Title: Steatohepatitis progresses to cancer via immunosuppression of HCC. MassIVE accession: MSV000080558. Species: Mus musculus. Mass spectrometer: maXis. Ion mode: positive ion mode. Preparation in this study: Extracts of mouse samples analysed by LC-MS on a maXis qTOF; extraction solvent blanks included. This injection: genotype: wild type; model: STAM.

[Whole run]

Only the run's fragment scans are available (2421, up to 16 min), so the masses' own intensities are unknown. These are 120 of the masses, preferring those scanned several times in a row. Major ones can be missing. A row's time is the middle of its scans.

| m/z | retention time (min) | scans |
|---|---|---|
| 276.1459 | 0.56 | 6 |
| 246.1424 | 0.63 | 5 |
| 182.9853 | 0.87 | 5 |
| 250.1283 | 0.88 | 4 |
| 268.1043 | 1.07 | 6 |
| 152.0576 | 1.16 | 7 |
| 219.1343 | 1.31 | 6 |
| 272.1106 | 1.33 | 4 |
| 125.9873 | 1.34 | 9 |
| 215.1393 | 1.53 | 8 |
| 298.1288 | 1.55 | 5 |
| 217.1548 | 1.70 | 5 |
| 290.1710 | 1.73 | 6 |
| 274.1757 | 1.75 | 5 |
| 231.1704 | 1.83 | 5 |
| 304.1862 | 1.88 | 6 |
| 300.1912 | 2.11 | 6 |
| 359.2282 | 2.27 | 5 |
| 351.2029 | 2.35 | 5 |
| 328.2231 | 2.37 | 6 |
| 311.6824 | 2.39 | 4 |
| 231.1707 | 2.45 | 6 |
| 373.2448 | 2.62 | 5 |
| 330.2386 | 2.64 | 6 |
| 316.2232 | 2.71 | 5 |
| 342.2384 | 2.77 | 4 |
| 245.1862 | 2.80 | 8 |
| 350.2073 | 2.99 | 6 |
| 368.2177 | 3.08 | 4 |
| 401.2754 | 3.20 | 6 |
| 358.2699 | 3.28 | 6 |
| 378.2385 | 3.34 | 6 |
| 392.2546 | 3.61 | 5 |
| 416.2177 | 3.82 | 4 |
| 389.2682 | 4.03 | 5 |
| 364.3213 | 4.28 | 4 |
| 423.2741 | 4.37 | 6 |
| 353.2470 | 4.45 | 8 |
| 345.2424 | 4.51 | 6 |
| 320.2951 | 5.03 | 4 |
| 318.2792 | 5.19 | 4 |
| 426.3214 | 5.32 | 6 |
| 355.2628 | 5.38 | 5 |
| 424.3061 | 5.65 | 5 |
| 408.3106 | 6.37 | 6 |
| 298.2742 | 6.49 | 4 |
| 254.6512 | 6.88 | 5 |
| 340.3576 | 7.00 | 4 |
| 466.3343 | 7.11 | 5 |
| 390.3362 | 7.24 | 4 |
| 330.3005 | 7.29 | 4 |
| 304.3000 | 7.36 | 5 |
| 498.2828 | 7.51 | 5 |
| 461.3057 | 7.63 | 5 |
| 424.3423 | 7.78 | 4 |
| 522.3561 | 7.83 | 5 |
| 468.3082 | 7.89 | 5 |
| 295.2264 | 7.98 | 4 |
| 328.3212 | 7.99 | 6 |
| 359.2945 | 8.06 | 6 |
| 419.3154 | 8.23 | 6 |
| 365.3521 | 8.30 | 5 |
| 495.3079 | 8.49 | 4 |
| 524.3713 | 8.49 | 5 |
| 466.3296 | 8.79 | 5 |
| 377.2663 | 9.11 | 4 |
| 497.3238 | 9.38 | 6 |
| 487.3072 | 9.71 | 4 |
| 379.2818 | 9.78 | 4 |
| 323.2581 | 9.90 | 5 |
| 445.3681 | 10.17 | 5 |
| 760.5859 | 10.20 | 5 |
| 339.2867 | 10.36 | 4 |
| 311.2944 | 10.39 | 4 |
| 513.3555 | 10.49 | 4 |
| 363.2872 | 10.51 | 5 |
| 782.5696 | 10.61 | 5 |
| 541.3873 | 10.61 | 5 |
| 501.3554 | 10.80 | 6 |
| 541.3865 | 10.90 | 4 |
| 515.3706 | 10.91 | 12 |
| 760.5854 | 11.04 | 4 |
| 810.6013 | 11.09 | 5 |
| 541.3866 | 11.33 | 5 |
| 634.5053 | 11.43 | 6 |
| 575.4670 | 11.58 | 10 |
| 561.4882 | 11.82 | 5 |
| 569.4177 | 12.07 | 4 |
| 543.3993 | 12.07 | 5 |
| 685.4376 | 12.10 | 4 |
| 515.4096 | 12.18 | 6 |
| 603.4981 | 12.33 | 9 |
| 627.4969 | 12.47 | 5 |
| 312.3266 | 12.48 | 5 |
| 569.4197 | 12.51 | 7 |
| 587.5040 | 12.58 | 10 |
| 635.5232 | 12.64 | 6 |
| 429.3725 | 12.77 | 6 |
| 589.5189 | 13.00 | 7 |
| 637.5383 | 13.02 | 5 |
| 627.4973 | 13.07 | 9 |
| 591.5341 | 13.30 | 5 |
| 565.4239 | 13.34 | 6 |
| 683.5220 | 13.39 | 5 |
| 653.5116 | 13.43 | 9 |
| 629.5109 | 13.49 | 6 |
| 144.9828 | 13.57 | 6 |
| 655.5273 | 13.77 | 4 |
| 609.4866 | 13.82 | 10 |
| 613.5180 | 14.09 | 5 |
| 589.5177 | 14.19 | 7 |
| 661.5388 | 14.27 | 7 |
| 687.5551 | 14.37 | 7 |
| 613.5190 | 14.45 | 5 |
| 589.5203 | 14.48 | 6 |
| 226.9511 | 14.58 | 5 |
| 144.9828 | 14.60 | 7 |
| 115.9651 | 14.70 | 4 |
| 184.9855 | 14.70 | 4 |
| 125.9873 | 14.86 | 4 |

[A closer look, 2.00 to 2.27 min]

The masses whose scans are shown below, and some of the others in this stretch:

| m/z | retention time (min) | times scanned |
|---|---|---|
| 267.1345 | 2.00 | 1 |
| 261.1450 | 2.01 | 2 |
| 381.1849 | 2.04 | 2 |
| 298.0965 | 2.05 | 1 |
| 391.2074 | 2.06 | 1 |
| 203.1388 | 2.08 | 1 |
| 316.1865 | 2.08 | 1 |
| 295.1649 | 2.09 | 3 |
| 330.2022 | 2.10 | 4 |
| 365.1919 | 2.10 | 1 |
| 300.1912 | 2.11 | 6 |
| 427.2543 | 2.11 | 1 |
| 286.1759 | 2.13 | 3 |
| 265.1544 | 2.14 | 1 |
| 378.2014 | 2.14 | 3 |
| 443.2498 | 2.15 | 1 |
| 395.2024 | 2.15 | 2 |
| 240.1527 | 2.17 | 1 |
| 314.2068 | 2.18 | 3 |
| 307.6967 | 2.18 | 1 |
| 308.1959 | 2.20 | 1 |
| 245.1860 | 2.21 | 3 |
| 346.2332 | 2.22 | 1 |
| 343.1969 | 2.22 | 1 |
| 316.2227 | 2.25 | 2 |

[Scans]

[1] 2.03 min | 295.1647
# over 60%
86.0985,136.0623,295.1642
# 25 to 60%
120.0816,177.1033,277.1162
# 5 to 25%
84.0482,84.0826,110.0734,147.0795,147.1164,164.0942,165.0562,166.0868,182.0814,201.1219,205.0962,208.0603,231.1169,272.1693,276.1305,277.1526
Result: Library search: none. Formula: undetermined. Low-mass fragments fit 147.1164 C11H15+, 120.0816 C8H10N+. Commonly read as 120.0816 (phenylalanine immonium), though other structures fit.

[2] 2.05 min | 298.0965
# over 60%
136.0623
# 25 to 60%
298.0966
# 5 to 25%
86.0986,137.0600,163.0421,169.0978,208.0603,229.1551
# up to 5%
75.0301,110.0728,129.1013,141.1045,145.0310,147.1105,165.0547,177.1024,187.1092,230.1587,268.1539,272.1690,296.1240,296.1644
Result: [M+H]+ of C11H15N5O3S, probably 5'-methylthioadenosine, CSCC1OC(n2cnc3c(N)ncnc32)C(O)C1O.
Peak formulas, by exact mass:
  136.0623: C5H6N5+ protonated adenine
  137.0600: C8H9O2+
  163.0421: C6H11O3S+ from *C1OC(CSC)C(O)C1O
  169.0978: C8H13N2O2+
  177.1024: C10H13N2O+
  208.0603: C8H8N4O3+•
  298.0966: precursor
Structure candidates for C11H15N5O3S [M+H]+, most likely first:
  5'-methylthioadenosine, CSCC1OC(n2cnc3c(N)ncnc32)C(O)C1O (77%)
  CSC1C(O)C(CO)OC1n1cnc2c(N)ncnc21 (5%)
  not listed (18%)

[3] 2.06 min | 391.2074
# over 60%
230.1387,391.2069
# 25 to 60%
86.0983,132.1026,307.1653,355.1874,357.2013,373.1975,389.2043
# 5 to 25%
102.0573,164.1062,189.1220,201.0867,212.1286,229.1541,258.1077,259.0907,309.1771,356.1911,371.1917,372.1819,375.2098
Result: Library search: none. Candidate ion formulas, none certain: C17H31N2O8+ 0.69. If right, neutral C17H30N2O8, [M+H]+. If C17H31N2O8+: fragments: 373.1975 C17H29N2O7+, 355.1874 C17H27N2O6+, 307.1653 C16H23N2O4+, 230.1387 C11H20NO4+, 212.1286 C11H18NO3+, 201.0867 C8H13N2O4+, 132.1026 C6H14NO2+. Precursor loses H2O to 373.1975, 2 H2O to 355.1874, C6H10O5 to 229.1541.

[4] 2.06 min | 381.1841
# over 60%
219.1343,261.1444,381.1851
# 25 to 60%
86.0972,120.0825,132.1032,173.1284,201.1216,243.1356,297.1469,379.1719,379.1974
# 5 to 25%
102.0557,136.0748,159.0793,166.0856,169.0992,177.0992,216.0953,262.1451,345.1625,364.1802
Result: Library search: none. Formula: undetermined. Precursor loses C6H12O6 to 201.1216. Low-mass fragments fit 132.1032 C6H14NO2+, 102.0557 C4H8NO2+, 86.0972 C5H12N+. Commonly read as 86.0972 (leucine or isoleucine immonium), though other structures fit.

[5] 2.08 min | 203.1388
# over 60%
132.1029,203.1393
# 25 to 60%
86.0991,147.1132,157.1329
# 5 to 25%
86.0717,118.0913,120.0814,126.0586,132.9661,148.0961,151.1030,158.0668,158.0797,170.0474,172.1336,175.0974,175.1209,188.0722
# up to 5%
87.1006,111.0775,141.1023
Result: Tentatively Ala-Leu, CC(C)CC(NC(=O)C(C)N)C(=O)O or a related isomer (C9H18N2O3, [M+H]+). Class: Carboxylic acids and derivatives.
Peak formulas, by exact mass:
  120.0814: C8H10N+
  132.1029: C6H14NO2+
  141.1023: C7H13N2O+
  147.1132: C6H15N2O2+
  203.1393: precursor

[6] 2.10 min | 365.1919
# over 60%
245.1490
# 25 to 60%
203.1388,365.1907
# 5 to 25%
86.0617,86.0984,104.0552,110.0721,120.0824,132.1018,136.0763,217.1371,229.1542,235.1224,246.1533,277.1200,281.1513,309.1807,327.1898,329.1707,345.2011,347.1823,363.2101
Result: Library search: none. Formula: undetermined. Precursor loses C6H10O5 to 203.1388. Low-mass fragments fit 136.0763 C8H10NO+.

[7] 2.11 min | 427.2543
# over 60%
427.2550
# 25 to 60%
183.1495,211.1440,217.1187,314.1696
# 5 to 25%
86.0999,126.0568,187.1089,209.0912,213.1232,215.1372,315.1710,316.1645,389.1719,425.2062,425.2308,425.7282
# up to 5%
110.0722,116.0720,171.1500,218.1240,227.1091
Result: Ion formula probably C20H35N4O6+.
Peak formulas, by exact mass:
  110.0722: C5H8N3+
  116.0720: C5H10NO2+
  171.1500: C9H19N2O+
  183.1495: C10H19N2O+
  187.1089: C8H15N2O3+
  211.1440: C11H19N2O2+
  213.1232: C10H17N2O3+
  217.1187: C9H17N2O4+
  316.1645: C14H24N2O6+•
  427.2550: precursor

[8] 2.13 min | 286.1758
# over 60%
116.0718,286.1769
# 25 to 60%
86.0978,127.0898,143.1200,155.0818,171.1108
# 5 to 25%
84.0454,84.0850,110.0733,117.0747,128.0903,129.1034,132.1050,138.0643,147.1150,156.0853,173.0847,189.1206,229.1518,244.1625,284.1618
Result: Ion C13H24N3O4+, likely [M+H]+ of C13H23N3O4; structure open.

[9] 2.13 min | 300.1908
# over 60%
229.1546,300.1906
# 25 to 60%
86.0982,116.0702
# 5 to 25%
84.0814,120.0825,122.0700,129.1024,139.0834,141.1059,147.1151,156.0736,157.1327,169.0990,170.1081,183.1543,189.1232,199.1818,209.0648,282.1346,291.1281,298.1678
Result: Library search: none. Formula: undetermined. Low-mass fragments fit 116.0702 C5H10NO2+, 84.0814 C5H10N+.

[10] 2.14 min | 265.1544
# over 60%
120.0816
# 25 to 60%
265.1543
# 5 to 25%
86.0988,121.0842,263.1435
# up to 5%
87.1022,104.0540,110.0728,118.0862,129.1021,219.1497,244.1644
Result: Ion C14H21N2O3+, likely [M+H]+ of C14H20N2O3; structure open. A better scan would help confirm this.
Peak formulas, by exact mass:
  120.0816: C8H10N+
  219.1497: C13H19N2O+
  265.1543: precursor
Structure candidates for C14H20N2O3 [M+H]+, most likely first:
  2-(4-aminopentanoylamino)-3-phenylpropanoic acid, CC(N)CCC(=O)NC(Cc1ccccc1)C(=O)O (17%)
  2-(5-aminopentanoylamino)-3-phenylpropanoic acid, NCCCCC(=O)NC(Cc1ccccc1)C(=O)O (12%)
  not listed (71%)

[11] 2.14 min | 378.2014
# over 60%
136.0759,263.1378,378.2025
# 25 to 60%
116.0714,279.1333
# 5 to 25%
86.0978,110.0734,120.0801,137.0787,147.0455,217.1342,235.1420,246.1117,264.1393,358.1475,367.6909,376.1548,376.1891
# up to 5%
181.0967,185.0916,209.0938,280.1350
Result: Tentatively Val-Tyr-Pro, CC(C)C(N)C(=O)NC(Cc1ccc(O)cc1)C(=O)N1CCCC1C(=O)O or a related isomer (C19H27N3O5, [M+H]+). Class: Carboxylic acids and derivatives.
Peak formulas, by exact mass:
  116.0714: C5H10NO2+
  136.0759: C8H10NO+
  147.0455: C9H7O2+
  209.0938: C10H13N2O3+
  217.1342: C13H17N2O+
  279.1333: C14H19N2O4+
  378.2025: precursor
Structure candidates for C19H27N3O5 [M+H]+, most likely first:
  Val-Tyr-Pro, CC(C)C(N)C(=O)NC(Cc1ccc(O)cc1)C(=O)N1CCCC1C(=O)O (13%)
  Tyr-Val-Pro, CC(C)C(NC(=O)C(N)Cc1ccc(O)cc1)C(=O)N1CCCC1C(=O)O (4%)
  not listed (83%)

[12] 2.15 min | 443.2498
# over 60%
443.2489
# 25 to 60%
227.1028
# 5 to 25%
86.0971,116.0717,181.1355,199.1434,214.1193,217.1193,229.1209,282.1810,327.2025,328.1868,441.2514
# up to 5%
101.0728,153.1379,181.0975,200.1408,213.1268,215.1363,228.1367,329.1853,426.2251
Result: Ion C20H35N4O7+, likely [M+H]+ of C20H34N4O7; structure open.
Peak formulas, by exact mass:
  86.0971: C5H12N+
  116.0717: C5H10NO2+
  181.0975: C9H13N2O2+
  200.1408: C9H18N3O2+
  213.1268: C13H15N3+•
  214.1193: C9H16N3O3+
  217.1193: C9H17N2O4+
  227.1028: C10H15N2O4+
  229.1209: C13H15N3O+•
  282.1810: C14H24N3O3+
  327.2025: C15H27N4O4+
  328.1868: C15H26N3O5+
  329.1853: C19H25N2O3+
  426.2251: C20H32N3O7+
  443.2489: precursor

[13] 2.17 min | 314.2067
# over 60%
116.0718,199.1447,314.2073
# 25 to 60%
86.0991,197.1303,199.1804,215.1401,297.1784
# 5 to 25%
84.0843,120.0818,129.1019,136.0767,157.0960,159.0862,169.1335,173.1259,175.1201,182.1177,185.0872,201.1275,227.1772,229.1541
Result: Ion formula probably C15H28N3O4+. A better scan would help confirm this.
Peak formulas, by exact mass:
  116.0718: C5H10NO2+
  120.0818: C8H10N+
  129.1019: C6H13N2O+
  136.0767: C8H10NO+
  169.1335: C9H17N2O+
  182.1177: C10H16NO2+
  199.1447: C10H19N2O2+
  199.1804: C11H23N2O+
  201.1275: C14H17O+
  215.1401: C10H19N2O3+
  227.1772: C12H23N2O2+
  314.2073: precursor

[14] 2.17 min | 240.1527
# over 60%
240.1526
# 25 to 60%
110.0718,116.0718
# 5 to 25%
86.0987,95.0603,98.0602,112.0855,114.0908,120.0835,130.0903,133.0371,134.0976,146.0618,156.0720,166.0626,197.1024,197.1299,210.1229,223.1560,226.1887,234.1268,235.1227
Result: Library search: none. Formula: undetermined. Low-mass fragments fit 134.0976 C9H12N+, 95.0603 C5H7N2+.

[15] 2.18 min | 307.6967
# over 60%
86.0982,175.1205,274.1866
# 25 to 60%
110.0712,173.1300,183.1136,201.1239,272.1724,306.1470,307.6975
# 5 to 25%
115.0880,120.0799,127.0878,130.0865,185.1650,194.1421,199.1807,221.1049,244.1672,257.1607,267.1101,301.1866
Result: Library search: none. Formula: undetermined.

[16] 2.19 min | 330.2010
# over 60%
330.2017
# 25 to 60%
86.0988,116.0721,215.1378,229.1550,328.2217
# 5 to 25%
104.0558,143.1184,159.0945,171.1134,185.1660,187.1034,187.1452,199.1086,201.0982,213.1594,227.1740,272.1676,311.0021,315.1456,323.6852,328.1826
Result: Ion formula C15H28N3O5+; adduct and structure open. A better scan would help confirm this.

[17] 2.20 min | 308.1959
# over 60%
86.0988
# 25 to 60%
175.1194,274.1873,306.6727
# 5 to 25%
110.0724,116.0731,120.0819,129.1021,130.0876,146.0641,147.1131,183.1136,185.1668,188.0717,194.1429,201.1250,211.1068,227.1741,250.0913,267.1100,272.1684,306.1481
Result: Ion formula probably C16H26N3O3+. Much of the strong signal is not assigned to this ion.

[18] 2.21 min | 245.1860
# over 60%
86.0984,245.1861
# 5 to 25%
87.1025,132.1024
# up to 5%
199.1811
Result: Ion formula C12H25N2O3+; adduct and structure open. A better scan would help confirm this.

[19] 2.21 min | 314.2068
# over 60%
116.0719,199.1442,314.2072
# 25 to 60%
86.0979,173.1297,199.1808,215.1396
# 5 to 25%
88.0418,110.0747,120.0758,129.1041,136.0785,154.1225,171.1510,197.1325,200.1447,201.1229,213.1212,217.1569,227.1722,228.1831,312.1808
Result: Ion formula probably C15H28N3O4+. A better scan would help confirm this.
Peak formulas, by exact mass:
  116.0719: C5H10NO2+
  154.1225: C9H16NO+
  173.1297: C8H17N2O2+
  199.1442: C10H19N2O2+
  199.1808: C11H23N2O+
  215.1396: C10H19N2O3+
  314.2072: precursor

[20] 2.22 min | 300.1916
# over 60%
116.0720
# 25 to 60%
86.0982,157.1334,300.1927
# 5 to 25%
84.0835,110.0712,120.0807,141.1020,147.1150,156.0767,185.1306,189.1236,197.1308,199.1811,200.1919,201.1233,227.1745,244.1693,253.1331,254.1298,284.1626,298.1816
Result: Ion formula C14H26N3O4+; adduct and structure open. A better scan would help confirm this.

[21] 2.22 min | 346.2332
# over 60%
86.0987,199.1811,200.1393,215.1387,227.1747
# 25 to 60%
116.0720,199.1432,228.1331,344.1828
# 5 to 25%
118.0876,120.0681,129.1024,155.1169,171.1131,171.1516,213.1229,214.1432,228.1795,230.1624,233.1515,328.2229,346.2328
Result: Ion formula probably C16H32N3O5+.

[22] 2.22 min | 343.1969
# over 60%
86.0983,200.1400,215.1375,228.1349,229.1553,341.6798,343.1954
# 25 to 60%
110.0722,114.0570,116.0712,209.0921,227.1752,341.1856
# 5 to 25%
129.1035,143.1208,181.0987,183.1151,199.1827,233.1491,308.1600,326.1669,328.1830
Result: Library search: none. Formula: undetermined. Precursor loses H2O + NH3 to 308.1600. Low-mass fragments fit 129.1035 C6H13N2O+, 116.0712 C5H10NO2+.

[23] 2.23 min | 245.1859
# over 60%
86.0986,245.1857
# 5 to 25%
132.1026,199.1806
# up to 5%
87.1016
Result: Ion formula C12H25N2O3+; adduct and structure open. A better scan would help confirm this.

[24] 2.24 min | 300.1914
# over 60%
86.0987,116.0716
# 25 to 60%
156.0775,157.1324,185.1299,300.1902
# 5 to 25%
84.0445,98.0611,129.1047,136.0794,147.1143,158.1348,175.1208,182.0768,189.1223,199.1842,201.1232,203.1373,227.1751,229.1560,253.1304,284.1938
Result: Ion C14H26N3O4+, likely [M+H]+ of C14H25N3O4; structure open.
Peak formulas, by exact mass:
  84.0445: C4H6NO+
  98.0611: C5H8NO+
  116.0716: C5H10NO2+
  147.1143: C6H15N2O2+
  156.0775: C6H10N3O2+
  185.1299: C9H17N2O2+
  201.1232: C9H17N2O3+
  227.1751: C12H23N2O2+
  229.1560: C11H21N2O3+
  253.1304: C13H19NO4+•
  300.1902: precursor
Structure candidates for C14H25N3O4 [M+H]+, most likely first:
  Leu-Ala-Pro, CC(C)CC(N)C(=O)NC(C)C(=O)N1CCCC1C(=O)O (19%)
  Ala-Ile-Pro, CCC(C)C(NC(=O)C(C)N)C(=O)N1CCCC1C(=O)O (12%)
  Ala-Leu-Pro, CC(C)CC(NC(=O)C(C)N)C(=O)N1CCCC1C(=O)O (10%)
  Ile-Ala-Pro, CCC(C)C(N)C(=O)NC(C)C(=O)N1CCCC1C(=O)O (9%)
  not listed (50%)

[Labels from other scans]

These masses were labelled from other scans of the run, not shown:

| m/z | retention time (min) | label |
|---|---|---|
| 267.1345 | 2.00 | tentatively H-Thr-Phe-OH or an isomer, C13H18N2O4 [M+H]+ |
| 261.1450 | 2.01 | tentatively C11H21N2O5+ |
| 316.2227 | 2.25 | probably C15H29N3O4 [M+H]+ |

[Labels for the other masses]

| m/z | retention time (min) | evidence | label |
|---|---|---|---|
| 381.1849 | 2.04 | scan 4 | no label |
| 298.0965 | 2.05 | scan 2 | likely 5'-methylthioadenosine, C11H15N5O3S [M+H]+ |
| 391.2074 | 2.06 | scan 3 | no label |
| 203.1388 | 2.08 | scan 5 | tentatively Ala-Leu or an isomer, C9H18N2O3 [M+H]+ |
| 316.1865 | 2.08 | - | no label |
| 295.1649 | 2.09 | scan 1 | no label |
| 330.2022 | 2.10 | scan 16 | probably C15H28N3O5+ |
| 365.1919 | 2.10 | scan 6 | no label |
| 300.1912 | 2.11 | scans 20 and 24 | probably C14H25N3O4 [M+H]+ |
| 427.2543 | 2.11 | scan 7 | tentatively C20H35N4O6+ |
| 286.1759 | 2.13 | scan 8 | probably C13H23N3O4 [M+H]+ |
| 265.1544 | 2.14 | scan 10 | probably C14H20N2O3 [M+H]+ |
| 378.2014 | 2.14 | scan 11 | tentatively Val-Tyr-Pro or an isomer, C19H27N3O5 [M+H]+ |
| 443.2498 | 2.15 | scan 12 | probably C20H34N4O7 [M+H]+ |
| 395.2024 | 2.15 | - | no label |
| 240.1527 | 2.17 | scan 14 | no label |
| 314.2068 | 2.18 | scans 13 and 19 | tentatively C15H28N3O4+ |
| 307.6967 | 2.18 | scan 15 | no label |
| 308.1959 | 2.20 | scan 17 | tentatively C16H26N3O3+ (the spectrum may be mixed) |
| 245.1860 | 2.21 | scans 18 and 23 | probably C12H25N2O3+ |
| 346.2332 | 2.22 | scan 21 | tentatively C16H32N3O5+ |
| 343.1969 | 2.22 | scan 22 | no label |